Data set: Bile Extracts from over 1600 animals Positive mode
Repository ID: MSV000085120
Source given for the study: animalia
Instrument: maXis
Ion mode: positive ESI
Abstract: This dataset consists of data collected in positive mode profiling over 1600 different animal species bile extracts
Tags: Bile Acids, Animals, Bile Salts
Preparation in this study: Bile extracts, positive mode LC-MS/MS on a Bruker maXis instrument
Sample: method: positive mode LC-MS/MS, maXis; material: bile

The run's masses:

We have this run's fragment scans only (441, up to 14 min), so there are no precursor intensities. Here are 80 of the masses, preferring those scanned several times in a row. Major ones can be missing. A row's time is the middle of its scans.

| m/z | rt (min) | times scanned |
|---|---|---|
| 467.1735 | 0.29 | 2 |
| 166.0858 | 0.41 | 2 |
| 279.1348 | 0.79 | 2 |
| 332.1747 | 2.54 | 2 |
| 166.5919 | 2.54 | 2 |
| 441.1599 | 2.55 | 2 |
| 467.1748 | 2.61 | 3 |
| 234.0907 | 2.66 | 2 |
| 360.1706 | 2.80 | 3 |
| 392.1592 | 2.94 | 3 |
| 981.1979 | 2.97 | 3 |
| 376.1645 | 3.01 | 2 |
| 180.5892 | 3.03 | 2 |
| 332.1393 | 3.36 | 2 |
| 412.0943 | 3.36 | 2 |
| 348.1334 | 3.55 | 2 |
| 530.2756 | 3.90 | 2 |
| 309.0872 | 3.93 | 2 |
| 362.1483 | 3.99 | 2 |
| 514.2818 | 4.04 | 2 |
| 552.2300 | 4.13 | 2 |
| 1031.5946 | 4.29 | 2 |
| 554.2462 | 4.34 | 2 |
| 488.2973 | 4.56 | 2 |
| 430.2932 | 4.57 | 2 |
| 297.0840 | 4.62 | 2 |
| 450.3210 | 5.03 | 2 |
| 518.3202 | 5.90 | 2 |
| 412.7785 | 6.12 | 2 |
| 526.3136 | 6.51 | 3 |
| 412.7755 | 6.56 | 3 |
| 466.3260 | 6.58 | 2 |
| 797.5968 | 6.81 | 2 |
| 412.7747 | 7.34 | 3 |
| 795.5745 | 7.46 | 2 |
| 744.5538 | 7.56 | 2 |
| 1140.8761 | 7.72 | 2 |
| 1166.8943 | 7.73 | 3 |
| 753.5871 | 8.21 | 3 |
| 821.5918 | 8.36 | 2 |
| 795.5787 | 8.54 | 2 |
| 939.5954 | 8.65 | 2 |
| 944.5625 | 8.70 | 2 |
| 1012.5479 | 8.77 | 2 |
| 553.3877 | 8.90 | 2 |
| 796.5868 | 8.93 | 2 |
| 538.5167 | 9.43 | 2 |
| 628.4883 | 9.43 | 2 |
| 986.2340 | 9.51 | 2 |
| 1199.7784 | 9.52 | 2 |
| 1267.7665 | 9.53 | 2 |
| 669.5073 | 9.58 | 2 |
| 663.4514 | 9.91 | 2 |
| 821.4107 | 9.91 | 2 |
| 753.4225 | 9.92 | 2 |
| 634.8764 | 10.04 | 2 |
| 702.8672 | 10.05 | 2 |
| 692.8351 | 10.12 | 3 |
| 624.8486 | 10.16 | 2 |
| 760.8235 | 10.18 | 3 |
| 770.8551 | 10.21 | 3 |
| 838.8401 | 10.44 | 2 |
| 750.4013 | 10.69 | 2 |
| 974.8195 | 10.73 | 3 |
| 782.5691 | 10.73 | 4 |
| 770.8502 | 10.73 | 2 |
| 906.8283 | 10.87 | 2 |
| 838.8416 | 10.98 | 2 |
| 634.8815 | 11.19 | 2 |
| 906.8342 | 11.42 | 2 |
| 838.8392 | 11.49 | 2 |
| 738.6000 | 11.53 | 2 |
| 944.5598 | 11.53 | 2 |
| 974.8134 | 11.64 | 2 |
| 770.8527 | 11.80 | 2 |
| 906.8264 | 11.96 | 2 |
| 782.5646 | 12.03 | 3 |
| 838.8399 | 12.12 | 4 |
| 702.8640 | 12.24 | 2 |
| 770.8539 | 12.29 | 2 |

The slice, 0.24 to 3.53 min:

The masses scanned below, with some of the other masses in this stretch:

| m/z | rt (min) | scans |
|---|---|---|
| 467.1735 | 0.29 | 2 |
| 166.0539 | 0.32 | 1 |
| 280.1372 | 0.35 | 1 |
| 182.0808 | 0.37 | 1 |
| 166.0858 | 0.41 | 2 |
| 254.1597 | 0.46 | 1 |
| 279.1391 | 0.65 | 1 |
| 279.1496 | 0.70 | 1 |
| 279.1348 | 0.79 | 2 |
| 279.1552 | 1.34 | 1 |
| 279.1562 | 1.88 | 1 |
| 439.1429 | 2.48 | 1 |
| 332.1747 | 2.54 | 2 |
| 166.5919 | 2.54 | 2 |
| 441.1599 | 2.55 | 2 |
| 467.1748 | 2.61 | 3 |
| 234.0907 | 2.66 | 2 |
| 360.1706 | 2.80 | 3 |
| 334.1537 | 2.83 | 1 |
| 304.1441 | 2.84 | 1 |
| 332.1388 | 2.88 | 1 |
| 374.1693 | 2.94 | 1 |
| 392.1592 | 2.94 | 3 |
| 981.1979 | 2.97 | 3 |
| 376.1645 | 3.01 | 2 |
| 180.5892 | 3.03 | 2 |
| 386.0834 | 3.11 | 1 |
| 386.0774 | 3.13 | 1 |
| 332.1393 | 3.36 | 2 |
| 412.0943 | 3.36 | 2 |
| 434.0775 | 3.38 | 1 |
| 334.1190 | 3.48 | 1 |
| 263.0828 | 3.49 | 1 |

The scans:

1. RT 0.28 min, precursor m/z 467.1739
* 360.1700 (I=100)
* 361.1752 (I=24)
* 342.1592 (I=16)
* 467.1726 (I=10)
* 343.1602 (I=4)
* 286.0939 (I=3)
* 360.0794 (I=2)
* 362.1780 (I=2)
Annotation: Ion C21H28FN4O5S+, likely [M+H]+ of C21H27FN4O5S; structure open.
Fragment ions: m/z 342.1592 C19H21FN3O2+ loss of C2H7NO3S | m/z 360.1700 C19H23FN3O3+ loss of C2H5NO2S | m/z 467.1726 C21H28FN4O5S+ precursor
Structure candidates for C21H27FN4O5S [M+H]+, most likely first: CCN1CCN(c2cc3c(cc2F)c(=O)c(C(=O)NCCS(=O)(=O)O)cn3C2CC2)CC1 (in silico), p=17% | none of these, p=83%

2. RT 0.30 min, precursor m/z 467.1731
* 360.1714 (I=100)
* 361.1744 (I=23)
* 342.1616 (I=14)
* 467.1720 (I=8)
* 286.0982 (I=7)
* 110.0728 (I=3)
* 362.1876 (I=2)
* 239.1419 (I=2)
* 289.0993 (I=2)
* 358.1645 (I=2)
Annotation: Ion C21H28FN4O5S+, likely [M+H]+ of C21H27FN4O5S; structure open.
Structure candidates for C21H27FN4O5S [M+H]+, most likely first: CCN1CCN(c2cc3c(cc2F)c(=O)c(C(=O)NCCS(=O)(=O)O)cn3C2CC2)CC1 (in silico), p=17% | none of these, p=83%

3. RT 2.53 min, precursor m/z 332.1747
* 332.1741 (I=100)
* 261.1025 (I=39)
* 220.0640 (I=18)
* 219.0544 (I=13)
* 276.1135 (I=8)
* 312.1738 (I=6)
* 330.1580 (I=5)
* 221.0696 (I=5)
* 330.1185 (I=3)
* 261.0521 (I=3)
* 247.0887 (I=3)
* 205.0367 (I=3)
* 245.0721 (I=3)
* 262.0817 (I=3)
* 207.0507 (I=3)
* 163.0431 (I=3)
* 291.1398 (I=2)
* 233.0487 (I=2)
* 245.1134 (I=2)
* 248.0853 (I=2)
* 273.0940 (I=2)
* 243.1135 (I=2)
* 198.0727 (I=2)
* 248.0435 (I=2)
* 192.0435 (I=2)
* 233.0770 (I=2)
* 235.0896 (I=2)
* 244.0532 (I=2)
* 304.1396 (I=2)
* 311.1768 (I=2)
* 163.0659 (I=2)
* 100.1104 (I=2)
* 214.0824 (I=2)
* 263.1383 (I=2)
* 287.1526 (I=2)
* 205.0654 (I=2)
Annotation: Ion formula probably C18H23FN3O2+.
Fragment ions: m/z 163.0659 C9H8FN2+ loss of C9H15NO2 | m/z 198.0727 C13H9FN+ loss of C5H14N2O2 | m/z 205.0654 C12H10FO2+ loss of C6H13N3 | m/z 220.0640 C11H9FN2O2+• | m/z 243.1135 C14H15N2O2+ loss of C4H8FN | m/z 245.0721 C13H10FN2O2+ loss of C5H13N | m/z 247.0887 C13H12FN2O2+ loss of C5H11N | m/z 261.1025 C14H14FN2O2+ loss of C4H9N | m/z 276.1135 C14H15FN3O2+ loss of C4H8 | m/z 332.1741 C18H23FN3O2+ precursor
Structure candidates for C18H22FN3O2 [M+H]+, most likely first: CCN1CCN(c2cc3c(c(O)c2F)c(=O)ccn3C2CC2)CC1 (in silico), p=6% | COc1c(N2CCNC(C)C2)c(F)cc2c(=O)ccn(C3CC3)c12 (in silico), p=4% | none of these, p=90%

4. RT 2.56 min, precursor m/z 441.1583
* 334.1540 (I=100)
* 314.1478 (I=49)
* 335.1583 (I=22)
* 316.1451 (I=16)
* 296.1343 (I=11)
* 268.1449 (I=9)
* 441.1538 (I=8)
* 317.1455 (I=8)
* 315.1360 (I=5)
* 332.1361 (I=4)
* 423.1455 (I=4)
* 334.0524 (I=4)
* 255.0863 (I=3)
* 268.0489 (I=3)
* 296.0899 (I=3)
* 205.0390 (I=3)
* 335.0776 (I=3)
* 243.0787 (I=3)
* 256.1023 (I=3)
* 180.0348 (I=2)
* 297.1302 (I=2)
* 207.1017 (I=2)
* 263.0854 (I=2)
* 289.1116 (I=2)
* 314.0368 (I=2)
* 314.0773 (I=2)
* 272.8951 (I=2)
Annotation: Ranked ion formulas (unconfirmed): C22H25N4O4S+ 0.38.

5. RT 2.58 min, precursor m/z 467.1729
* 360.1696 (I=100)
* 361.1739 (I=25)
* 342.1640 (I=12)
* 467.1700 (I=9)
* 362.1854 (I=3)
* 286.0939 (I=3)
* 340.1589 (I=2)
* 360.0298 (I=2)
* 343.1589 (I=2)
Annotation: Ion C21H28FN4O5S+, likely [M+H]+ of C21H27FN4O5S; structure open.
Fragment ions: m/z 360.1696 C19H23FN3O3+ loss of C2H5NO2S | m/z 467.1700 C21H28FN4O5S+ precursor
Structure candidates for C21H27FN4O5S [M+H]+, most likely first: CCN1CCN(c2cc3c(cc2F)c(=O)c(C(=O)NCCS(=O)(=O)O)cn3C2CC2)CC1 (in silico), p=17% | none of these, p=83%

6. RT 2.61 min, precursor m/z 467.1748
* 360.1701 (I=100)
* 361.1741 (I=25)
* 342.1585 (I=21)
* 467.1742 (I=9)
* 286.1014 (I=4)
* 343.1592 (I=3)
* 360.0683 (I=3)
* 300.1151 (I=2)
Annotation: Ion C21H28FN4O5S+, likely [M+H]+ of C21H27FN4O5S; structure open.
Fragment ions: m/z 360.1701 C19H23FN3O3+ loss of C2H5NO2S | m/z 467.1742 C21H28FN4O5S+ precursor
Structure candidates for C21H27FN4O5S [M+H]+, most likely first: CCN1CCN(c2cc3c(cc2F)c(=O)c(C(=O)NCCS(=O)(=O)O)cn3C2CC2)CC1 (in silico), p=17% | none of these, p=83%

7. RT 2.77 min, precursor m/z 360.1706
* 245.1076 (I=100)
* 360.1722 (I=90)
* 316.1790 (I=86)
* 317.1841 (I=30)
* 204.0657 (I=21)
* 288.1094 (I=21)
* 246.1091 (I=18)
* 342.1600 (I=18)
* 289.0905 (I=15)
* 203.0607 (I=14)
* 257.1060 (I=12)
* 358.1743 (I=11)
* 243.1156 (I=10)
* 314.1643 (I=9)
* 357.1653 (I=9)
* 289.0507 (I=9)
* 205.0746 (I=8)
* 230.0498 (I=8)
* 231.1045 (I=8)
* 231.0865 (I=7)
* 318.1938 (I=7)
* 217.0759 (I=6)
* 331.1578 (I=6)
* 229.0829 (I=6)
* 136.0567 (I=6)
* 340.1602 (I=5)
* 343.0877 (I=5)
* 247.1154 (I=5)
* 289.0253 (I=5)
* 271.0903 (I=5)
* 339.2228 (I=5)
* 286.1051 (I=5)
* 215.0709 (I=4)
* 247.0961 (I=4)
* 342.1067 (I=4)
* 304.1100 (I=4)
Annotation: Ion formula probably C19H23FN3O3+. A better scan would help confirm this.

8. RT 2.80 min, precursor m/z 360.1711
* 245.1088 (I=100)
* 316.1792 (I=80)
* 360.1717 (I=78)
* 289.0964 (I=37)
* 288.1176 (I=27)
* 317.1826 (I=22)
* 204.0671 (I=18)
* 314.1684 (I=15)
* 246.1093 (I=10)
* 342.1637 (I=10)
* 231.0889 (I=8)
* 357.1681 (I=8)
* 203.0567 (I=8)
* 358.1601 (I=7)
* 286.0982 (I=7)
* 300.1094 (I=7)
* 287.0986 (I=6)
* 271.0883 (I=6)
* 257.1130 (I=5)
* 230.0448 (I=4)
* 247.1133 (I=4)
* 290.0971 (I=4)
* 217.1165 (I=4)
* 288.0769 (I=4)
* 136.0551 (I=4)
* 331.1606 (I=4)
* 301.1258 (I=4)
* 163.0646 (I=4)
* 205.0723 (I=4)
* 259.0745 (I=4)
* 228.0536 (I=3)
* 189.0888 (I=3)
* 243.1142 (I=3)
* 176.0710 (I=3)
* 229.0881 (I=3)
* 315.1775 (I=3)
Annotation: [M+H]+ of C19H22FN3O3; best candidate, uncertain: Enrofloxacin, CCN1CCN(c2cc3c(cc2F)c(=O)c(C(=O)O)cn3C2CC2)CC1. Likely class: Quinolines and derivatives.
Fragment ions: m/z 271.0883 C15H12FN2O2+ loss of C4H11NO | m/z 286.0982 C15H13FN3O2+ loss of C4H10O | m/z 288.0769 C14H11FN3O3+ loss of C5H12 | m/z 288.1176 C17H17FO3+• | m/z 289.0964 C15H14FN2O3+ loss of C4H9N | m/z 314.1684 C18H21FN3O+ loss of CH2O2 | m/z 316.1792 C18H23FN3O+ loss of CO2 | m/z 360.1717 C19H23FN3O3+ precursor
Structure candidates for C19H22FN3O3 [M+H]+, most likely first: Enrofloxacin, CCN1CCN(c2cc3c(cc2F)c(=O)c(C(=O)O)cn3C2CC2)CC1, p=57% | Grepafloxacin, Cc1c(F)c(N2CCNC(C)C2)cc2c1c(=O)c(C(=O)O)cn2C1CC1, p=22% | CCN1CCN(c2cc3c(c(C(=O)O)c2F)c(=O)ccn3C2CC2)CC1, p=4% | none of these, p=17%

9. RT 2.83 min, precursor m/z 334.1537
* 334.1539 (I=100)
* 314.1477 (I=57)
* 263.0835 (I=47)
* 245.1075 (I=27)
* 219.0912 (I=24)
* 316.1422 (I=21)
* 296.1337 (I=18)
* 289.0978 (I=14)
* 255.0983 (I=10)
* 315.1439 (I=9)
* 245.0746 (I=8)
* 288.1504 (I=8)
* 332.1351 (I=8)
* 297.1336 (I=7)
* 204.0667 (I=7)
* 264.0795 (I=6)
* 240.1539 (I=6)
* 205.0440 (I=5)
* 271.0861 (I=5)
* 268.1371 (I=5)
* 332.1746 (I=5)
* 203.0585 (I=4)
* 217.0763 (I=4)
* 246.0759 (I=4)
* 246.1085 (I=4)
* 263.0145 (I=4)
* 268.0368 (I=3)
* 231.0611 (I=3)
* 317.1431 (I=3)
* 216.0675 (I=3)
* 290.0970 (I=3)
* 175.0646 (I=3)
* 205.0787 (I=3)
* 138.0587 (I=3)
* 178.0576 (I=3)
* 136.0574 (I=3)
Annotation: Ion C17H21FN3O3+, likely [M+H]+ of C17H20FN3O3; structure open. Likely class: Quinolines and derivatives.
Fragment ions: m/z 204.0667 C11H10NO3+ loss of C6H11FN2 | m/z 255.0983 C14H13N3O2+• | m/z 263.0835 C13H12FN2O3+ loss of C4H9N | m/z 264.0795 C12H11FN3O3+ loss of C5H10 | m/z 271.0861 C15H12FN2O2+ | m/z 288.1504 C16H19FN3O+ loss of CH2O2 | m/z 289.0978 C15H14FN2O3+ loss of C2H7N | m/z 314.1477 C17H20N3O3+ loss of HF | m/z 334.1539 C17H21FN3O3+ precursor

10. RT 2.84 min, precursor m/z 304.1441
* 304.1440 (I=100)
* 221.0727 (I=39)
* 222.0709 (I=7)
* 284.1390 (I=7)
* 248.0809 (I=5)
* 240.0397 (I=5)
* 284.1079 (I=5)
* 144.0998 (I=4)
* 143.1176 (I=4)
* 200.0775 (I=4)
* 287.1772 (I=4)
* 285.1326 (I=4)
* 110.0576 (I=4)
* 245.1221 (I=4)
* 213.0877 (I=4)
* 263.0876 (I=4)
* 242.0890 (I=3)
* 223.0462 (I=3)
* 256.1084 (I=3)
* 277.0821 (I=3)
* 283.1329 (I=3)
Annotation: Losses from the precursor: HF to 284.1390, C4H8 to 248.0809.

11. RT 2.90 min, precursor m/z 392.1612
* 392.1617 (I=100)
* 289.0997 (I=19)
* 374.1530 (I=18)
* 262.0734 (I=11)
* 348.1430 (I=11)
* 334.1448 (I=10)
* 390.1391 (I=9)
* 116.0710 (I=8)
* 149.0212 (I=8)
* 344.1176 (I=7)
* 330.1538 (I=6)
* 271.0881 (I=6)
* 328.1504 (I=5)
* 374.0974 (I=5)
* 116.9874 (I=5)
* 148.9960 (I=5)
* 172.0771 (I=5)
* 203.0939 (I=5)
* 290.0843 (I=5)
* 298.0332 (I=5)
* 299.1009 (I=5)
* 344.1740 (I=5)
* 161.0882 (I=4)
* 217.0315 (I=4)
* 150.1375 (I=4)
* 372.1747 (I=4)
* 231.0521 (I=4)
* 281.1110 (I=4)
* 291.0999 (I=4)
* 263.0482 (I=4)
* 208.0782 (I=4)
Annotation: Losses from the precursor: H2O to 374.1530. Fragments with one fitting formula: 116.0710 C5H10NO2+.

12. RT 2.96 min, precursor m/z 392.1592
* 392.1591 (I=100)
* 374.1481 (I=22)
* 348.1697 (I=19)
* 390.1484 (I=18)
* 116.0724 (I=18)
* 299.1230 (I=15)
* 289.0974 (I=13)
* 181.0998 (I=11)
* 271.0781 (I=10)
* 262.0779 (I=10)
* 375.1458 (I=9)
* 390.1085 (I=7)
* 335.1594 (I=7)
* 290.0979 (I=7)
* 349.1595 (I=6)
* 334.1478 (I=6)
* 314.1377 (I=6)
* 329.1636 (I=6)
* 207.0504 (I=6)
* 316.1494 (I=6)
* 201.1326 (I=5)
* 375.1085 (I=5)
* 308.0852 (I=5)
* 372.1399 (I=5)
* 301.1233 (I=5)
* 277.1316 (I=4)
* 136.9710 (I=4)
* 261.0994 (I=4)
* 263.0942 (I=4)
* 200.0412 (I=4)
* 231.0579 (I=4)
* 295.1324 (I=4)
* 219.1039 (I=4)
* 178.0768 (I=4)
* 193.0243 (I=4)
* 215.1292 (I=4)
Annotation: Losses from the precursor: H2O to 374.1481, CO2 to 348.1697.

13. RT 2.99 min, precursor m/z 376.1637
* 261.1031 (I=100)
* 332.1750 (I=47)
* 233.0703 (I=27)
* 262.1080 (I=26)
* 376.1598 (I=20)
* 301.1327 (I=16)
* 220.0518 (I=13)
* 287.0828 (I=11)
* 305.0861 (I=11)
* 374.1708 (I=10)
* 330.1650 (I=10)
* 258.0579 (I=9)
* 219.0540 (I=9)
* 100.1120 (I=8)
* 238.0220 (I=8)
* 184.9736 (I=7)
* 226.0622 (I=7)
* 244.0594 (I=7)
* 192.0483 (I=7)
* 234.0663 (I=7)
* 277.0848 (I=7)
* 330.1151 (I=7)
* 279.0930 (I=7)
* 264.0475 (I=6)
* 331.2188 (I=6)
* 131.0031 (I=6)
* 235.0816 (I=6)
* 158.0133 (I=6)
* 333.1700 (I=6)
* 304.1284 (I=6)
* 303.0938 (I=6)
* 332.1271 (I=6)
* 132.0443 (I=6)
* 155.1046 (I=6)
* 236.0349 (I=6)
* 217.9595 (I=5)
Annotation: [M+H]+ of C19H22FN3O4; best candidate, uncertain: Gatifloxacin, COc1c(N2CCNC(C)C2)c(F)cc2c(=O)c(C(=O)O)cn(C3CC3)c12. Likely class: Quinolines and derivatives.
Fragment ions: m/z 100.1120 C6H14N+ | m/z 220.0518 C10H7FN3O2+ loss of C9H16O2 | m/z 233.0703 C12H10FN2O2+ loss of C7H13NO2 | m/z 234.0663 C11H9FN3O2+ loss of C8H14O2 | m/z 236.0349 C11H7FNO4+ loss of C8H16N2 | m/z 244.0594 C13H10NO4+ loss of C6H13FN2 | m/z 279.0930 C17H12FN2O+ | m/z 287.0828 C15H12FN2O3+ loss of C4H11NO | m/z 301.1327 C17H18FN2O2+ loss of C2H5NO2 | m/z 304.1284 C15H18N3O4+ loss of C4H5F | m/z 330.1151 C18H17FNO4+ loss of CH6N2 | m/z 332.1271 C18H19FNO4+ loss of CH4N2 | m/z 332.1750 C18H23FN3O2+ loss of CO2
Structure candidates for C19H22FN3O4 [M+H]+, most likely first: Gatifloxacin, COc1c(N2CCNC(C)C2)c(F)cc2c(=O)c(C(=O)O)cn(C3CC3)c12, p=58% | none of these, p=42%

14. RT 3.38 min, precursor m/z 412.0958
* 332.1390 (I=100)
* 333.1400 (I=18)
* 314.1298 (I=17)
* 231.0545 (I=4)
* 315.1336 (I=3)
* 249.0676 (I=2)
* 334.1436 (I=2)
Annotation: Likely sulfociprofloxacin, O=C(O)c1cn(C2CC2)c2cc(N3CCN(S(=O)(=O)O)CC3)c(F)cc2c1=O (C17H18FN3O6S, [M+H]+). Likely class: Quinolines and derivatives.
Fragment ions: m/z 314.1298 C17H17FN3O2+ loss of H2O4S | m/z 332.1390 C17H19FN3O3+ (piece *N1CCN(c2cc3c(cc2F)c(=O)c(C(=O)O)cn3C2CC2)CC1)
Structure candidates for C17H18FN3O6S [M+H]+, most likely first: sulfociprofloxacin, O=C(O)c1cn(C2CC2)c2cc(N3CCN(S(=O)(=O)O)CC3)c(F)cc2c1=O, p=77% | none of these, p=23%

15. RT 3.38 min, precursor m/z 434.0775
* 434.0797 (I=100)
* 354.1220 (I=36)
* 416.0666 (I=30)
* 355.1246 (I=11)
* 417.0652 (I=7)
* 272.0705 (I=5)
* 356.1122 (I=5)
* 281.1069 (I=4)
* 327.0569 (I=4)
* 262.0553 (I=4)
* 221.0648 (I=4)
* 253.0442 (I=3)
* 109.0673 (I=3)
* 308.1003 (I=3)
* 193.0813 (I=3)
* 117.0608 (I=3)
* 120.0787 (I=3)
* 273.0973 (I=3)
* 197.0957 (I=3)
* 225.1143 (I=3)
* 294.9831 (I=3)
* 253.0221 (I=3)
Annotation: Elutes with scan 14, and together they fit one molecule, C17H18FN3O6S, as [M+H]+ there and [M+Na]+ here. Likely sulfociprofloxacin, O=C(O)c1cn(C2CC2)c2cc(N3CCN(S(=O)(=O)O)CC3)c(F)cc2c1=O (C17H18FN3O6S, [M+Na]+). Another ion of the same compound would help confirm this.
Fragment ions: m/z 120.0787 C6H11NNa+ | m/z 221.0648 C9H14FO3S+ | m/z 262.0553 C10H13FNO4S+ loss of C7H5N2NaO2 | m/z 354.1220 C17H18FN3NaO3+ loss of SO3 | m/z 356.1122 C17H18FN2NaO4+• | m/z 416.0666 C17H16FN3NaO5S+ loss of H2O | m/z 434.0797 C17H18FN3NaO6S+ precursor

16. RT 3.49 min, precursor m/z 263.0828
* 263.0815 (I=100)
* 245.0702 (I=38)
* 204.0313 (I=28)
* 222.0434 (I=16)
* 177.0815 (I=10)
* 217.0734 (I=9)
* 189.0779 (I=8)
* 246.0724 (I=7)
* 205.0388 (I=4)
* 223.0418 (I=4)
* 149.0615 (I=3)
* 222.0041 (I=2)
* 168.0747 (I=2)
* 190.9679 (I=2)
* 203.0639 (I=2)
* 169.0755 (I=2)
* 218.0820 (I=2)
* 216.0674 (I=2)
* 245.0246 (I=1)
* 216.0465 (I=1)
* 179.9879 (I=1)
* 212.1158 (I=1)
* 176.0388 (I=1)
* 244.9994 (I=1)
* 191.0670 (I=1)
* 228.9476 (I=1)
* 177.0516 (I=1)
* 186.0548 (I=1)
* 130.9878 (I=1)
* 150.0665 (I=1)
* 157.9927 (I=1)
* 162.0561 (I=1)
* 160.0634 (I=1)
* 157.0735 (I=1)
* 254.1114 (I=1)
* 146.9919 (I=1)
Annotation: Ion C13H12FN2O3+, likely [M+H]+ of C13H11FN2O3; structure open. Likely class: Quinolines and derivatives.
Fragment ions: m/z 169.0755 C11H9N2+ loss of C2H3FO3 | m/z 177.0815 C10H10FN2+ loss of C3H2O3 | m/z 204.0313 C10H5FN2O2+• | m/z 217.0734 C12H11NO3+• | m/z 218.0820 C12H12NO3+ loss of CFN | m/z 222.0434 C10H7FN2O3+• | m/z 245.0702 C13H10FN2O2+ loss of H2O | m/z 263.0815 C13H12FN2O3+ precursor
Structure candidates for C13H11FN2O3 [M+H]+, most likely first: Nc1cc2c(cc1F)c(=O)c(C(=O)O)cn2C1CC1, p=41% | Nc1c(F)ccc2c1c(=O)c(C(=O)O)cn2C1CC1, p=3% | none of these, p=56%

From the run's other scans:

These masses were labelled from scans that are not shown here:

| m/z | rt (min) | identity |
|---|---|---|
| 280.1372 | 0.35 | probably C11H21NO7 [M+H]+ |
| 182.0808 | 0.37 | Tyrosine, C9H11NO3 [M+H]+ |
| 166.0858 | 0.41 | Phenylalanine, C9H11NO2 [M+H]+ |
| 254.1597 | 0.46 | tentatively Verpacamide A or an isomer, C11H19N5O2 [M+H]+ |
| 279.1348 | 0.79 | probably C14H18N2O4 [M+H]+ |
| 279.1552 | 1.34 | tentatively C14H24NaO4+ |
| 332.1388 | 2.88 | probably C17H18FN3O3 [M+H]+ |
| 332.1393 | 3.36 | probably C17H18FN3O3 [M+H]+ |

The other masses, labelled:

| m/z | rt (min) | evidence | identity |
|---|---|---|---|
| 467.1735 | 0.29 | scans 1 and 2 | probably C21H27FN4O5S [M+H]+ |
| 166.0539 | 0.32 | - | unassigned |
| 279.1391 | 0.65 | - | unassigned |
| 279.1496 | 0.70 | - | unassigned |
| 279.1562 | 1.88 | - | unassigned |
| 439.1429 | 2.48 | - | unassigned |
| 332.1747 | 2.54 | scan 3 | tentatively C18H23FN3O2+ |
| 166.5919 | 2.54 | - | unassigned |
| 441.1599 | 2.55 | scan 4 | unassigned |
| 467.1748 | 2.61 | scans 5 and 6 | probably C21H27FN4O5S [M+H]+ |
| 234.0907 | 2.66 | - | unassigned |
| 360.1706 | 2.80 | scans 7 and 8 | tentatively Enrofloxacin, C19H22FN3O3 [M+H]+ |
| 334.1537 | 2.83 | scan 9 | probably C17H20FN3O3 [M+H]+ |
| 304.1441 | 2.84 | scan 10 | unassigned |
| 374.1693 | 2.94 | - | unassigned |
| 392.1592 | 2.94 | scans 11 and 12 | unassigned |
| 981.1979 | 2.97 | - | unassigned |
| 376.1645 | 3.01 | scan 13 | tentatively Gatifloxacin, C19H22FN3O4 [M+H]+ |
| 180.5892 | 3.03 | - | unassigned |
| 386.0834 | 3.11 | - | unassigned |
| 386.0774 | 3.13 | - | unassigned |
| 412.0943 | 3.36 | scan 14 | likely sulfociprofloxacin, C17H18FN3O6S [M+H]+ |
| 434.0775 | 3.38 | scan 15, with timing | probably [M+Na]+ of the molecule that gives 412.0943 (likely sulfociprofloxacin) |
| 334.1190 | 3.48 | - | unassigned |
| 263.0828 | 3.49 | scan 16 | probably C13H11FN2O3 [M+H]+ |

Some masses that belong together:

- At 3.36 min, 2 masses probably come from one molecule, likely sulfociprofloxacin (C17H18FN3O6S): 412.0943 [M+H]+ and 434.0775 [M+Na]+.